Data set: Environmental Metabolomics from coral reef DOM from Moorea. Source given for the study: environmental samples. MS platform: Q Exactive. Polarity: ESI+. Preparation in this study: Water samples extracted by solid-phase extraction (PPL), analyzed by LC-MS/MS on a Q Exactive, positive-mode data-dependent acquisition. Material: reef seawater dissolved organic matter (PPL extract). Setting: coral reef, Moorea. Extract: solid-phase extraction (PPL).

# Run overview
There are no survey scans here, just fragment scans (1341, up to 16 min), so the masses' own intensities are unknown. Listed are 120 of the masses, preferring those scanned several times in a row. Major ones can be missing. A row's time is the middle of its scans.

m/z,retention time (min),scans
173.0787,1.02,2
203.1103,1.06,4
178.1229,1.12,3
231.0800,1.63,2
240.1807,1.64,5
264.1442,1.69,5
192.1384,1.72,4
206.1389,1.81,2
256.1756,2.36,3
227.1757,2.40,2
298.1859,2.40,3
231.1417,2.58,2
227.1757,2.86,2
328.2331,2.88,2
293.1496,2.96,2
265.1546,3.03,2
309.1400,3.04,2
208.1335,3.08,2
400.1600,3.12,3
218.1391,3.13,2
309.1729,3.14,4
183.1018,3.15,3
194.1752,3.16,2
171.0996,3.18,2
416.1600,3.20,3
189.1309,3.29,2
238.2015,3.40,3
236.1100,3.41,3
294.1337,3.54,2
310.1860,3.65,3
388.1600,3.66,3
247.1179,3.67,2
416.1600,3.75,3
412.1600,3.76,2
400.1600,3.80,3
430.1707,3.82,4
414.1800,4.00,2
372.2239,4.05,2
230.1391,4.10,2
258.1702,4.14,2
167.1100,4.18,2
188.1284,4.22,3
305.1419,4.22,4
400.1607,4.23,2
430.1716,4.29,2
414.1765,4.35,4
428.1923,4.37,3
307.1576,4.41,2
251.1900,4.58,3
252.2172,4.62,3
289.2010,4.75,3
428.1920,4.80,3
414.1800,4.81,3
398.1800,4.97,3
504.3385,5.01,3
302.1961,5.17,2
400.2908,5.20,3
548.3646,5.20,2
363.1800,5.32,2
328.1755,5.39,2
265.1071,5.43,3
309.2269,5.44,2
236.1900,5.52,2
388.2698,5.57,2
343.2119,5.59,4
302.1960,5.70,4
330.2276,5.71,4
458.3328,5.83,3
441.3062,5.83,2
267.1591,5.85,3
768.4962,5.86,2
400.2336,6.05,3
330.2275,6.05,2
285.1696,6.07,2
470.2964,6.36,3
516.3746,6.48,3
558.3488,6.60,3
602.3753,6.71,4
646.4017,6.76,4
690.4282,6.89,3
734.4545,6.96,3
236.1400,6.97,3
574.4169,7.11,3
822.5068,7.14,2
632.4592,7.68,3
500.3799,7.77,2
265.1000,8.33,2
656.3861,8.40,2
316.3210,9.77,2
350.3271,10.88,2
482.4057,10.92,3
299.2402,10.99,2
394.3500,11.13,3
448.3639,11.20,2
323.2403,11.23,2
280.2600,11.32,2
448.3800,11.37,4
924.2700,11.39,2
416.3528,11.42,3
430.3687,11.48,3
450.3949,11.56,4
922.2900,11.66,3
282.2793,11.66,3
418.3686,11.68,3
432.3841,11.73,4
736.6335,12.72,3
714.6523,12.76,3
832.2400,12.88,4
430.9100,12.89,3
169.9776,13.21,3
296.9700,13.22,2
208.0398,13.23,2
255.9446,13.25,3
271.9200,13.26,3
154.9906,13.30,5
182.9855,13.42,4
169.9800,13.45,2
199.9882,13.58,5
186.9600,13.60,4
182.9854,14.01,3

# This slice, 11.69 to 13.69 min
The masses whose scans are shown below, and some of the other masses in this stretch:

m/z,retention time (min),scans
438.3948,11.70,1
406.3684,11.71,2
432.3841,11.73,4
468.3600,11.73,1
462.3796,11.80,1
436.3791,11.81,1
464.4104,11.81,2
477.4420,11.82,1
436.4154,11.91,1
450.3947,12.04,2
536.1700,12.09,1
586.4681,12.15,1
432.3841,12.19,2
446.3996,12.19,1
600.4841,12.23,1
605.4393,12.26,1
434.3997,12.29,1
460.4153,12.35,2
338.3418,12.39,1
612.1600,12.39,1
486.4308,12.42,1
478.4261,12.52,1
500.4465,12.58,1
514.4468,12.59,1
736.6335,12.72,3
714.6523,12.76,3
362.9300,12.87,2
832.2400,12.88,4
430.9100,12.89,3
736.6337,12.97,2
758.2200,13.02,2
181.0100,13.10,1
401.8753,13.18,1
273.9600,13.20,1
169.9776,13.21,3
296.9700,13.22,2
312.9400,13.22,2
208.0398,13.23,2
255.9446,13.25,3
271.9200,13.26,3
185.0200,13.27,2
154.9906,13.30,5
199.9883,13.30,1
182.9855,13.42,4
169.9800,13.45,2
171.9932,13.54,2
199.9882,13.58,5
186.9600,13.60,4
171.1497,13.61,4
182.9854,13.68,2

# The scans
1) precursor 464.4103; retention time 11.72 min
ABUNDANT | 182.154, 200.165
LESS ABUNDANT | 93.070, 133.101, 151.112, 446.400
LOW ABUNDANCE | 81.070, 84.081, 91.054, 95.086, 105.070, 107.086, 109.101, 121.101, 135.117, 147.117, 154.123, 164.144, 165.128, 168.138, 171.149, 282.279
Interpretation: The ion is C29H54NO3+.

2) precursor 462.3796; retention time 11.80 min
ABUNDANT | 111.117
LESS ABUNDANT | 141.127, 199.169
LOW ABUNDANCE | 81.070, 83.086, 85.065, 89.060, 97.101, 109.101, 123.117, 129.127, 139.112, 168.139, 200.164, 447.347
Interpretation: Best ion formula, uncertain: C25H52NO6+.

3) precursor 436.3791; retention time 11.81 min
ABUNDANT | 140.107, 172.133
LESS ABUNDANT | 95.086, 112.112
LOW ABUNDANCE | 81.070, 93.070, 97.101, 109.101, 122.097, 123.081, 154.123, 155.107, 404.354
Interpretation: Assigned ions: 172.133 C9H18NO2+, 154.123 C9H16NO+, 140.107 C8H14NO+, 112.112 C7H14N+, 97.101 C7H13+, 95.086 C7H11+. Likely formula C27H49NO3 ([M+H]+, ion C27H50NO3+).

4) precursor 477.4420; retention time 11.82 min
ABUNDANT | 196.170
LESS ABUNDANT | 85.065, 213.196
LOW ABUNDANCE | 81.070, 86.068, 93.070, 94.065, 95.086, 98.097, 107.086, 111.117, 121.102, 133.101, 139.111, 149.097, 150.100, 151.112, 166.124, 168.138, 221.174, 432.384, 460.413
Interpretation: The ion is C30H57N2O2+.

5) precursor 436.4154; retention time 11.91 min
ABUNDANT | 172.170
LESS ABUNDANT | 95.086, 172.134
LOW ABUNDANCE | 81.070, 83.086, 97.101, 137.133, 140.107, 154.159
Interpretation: Peaks explained: 172.170 C10H22NO+, 172.134 C9H18NO2+, 95.086 C7H11+, 81.070 C6H9+. The ion is C28H54NO2+.

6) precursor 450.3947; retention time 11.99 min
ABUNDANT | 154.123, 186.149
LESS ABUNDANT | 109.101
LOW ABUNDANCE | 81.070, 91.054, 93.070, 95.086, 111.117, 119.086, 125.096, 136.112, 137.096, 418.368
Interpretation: Likely formula C28H51NO3 ([M+H]+, ion C28H52NO3+).
Chance of each structure for C28H51NO3 [M+H]+:
  CCCCCCCCC=CCCCCCCCC(=O)NCC1(CC(=O)OC)CCCCC1 (in silico): 0.15
  other: 0.85

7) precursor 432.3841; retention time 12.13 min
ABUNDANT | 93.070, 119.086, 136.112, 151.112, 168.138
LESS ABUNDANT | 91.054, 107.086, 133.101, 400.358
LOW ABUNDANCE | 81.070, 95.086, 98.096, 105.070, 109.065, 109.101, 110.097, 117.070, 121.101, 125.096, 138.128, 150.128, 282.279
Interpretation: Likely formula C28H49NO2 ([M+H]+, ion C28H50NO2+).

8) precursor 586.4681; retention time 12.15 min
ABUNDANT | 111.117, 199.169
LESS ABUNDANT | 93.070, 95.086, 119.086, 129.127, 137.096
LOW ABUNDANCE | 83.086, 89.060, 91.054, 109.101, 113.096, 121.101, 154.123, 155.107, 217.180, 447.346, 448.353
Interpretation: Formula only (level 4): ion C33H64NO7+; adduct uncertain.

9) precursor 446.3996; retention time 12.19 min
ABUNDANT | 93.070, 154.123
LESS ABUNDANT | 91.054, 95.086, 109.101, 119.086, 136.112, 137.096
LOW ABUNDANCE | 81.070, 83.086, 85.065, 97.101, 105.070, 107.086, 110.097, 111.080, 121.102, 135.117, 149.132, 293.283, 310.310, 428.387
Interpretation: The ion is C29H52NO2+.

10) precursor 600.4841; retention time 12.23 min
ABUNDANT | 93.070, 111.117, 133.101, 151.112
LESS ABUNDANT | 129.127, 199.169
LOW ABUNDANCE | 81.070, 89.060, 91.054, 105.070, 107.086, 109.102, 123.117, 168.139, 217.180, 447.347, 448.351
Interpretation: Peaks explained: 151.112 C10H15O+, 133.101 C10H13+, 93.070 C7H9+. Precursor ion composition C34H66NO7+; no structure assigned.

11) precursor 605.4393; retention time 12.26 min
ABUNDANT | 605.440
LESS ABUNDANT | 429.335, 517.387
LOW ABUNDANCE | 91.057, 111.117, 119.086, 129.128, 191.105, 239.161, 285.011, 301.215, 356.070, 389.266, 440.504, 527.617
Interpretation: By mass alone: 111.117 C8H15+. Formula candidates: C34H62NaO7+, score 0.46.

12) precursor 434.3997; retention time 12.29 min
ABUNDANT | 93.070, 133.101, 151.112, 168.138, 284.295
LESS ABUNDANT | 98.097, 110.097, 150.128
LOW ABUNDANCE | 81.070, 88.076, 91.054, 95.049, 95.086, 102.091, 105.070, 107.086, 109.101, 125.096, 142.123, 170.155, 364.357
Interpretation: Peaks explained: 284.295 C18H38NO+, 133.101 C10H13+, 93.070 C7H9+. Best ion formula, uncertain: C28H52NO2+.

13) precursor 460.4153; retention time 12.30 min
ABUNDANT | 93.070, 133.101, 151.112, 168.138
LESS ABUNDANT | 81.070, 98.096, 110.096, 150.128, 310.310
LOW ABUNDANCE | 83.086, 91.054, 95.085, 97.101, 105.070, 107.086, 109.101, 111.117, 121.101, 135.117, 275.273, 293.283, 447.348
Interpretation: The ion is C30H54NO2+.

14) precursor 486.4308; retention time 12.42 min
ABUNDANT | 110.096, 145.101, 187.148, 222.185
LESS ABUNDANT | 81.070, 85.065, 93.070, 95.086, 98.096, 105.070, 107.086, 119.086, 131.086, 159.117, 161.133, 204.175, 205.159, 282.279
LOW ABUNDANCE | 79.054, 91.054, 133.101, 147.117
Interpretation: The ion is C32H56NO2+.

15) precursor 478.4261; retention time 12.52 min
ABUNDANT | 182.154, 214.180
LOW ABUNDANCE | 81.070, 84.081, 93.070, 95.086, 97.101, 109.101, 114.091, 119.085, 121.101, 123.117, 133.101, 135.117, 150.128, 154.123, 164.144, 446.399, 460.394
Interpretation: Likely formula C30H55NO3 ([M+H]+, ion C30H56NO3+).

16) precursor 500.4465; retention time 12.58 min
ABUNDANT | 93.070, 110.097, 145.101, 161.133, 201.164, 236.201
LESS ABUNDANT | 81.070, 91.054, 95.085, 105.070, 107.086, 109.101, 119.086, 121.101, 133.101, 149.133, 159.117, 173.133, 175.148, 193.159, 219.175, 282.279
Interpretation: The ion is C33H58NO2+.

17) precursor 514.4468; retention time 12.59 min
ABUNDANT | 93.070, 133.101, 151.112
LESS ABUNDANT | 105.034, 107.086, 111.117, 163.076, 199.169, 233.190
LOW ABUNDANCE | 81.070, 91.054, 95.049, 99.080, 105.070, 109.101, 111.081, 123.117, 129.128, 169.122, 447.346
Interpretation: Fragments: 151.112 C10H15O+, 133.101 C10H13+, 111.117 C8H15+, 93.070 C7H9+. Level 4: C30H56O5 | [M+NH4]+.

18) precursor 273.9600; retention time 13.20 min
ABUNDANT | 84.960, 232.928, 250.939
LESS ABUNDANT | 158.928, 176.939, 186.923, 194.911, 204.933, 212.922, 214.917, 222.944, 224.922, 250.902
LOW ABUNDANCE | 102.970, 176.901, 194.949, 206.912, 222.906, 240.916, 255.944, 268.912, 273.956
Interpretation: Reads as inorganic or metal-containing ion.

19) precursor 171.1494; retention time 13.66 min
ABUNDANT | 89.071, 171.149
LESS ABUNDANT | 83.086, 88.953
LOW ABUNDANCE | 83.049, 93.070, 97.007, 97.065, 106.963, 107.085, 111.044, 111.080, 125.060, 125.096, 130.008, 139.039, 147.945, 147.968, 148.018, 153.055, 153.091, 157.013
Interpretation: Likely formula C9H18N2O ([M+H]+, ion C9H19N2O+).

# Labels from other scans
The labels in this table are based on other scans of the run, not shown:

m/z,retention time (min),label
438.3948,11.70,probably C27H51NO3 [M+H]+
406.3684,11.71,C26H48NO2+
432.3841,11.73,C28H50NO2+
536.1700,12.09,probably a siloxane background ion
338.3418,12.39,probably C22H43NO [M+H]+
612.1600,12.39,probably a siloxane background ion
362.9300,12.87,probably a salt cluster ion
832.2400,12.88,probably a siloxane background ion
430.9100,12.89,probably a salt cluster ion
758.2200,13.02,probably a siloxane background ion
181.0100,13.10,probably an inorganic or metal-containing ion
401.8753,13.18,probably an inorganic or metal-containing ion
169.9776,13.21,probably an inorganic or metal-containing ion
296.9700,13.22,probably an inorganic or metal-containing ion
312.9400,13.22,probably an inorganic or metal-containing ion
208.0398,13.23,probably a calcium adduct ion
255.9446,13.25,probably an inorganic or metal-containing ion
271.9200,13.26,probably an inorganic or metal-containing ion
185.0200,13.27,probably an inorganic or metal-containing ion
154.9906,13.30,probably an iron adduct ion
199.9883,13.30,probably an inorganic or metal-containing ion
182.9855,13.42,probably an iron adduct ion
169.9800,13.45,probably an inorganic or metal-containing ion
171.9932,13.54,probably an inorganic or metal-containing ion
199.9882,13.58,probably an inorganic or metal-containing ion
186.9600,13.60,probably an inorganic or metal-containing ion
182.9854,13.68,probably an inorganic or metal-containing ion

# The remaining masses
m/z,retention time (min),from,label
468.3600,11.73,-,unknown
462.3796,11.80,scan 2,tentatively C25H52NO6+
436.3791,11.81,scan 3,probably C27H49NO3 [M+H]+
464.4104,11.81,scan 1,C29H54NO3+
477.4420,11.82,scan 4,C30H57N2O2+
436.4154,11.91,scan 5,C28H54NO2+
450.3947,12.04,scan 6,probably C28H51NO3 [M+H]+
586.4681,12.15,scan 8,C33H64NO7+
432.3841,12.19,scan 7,probably C28H49NO2 [M+H]+
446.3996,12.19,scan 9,C29H52NO2+
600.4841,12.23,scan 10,C34H66NO7+
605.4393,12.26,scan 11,unknown
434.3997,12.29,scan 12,tentatively C28H52NO2+
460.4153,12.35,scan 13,C30H54NO2+
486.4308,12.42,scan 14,C32H56NO2+
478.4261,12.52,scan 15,probably C30H55NO3 [M+H]+
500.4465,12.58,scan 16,C33H58NO2+
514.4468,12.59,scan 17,probably C30H56O5 [M+NH4]+
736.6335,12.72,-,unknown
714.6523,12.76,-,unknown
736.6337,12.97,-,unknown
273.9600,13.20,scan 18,probably an inorganic or metal-containing ion
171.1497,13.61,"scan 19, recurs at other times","probably C9H18N2O [M+H]+ (perhaps background, or a peak's tail)"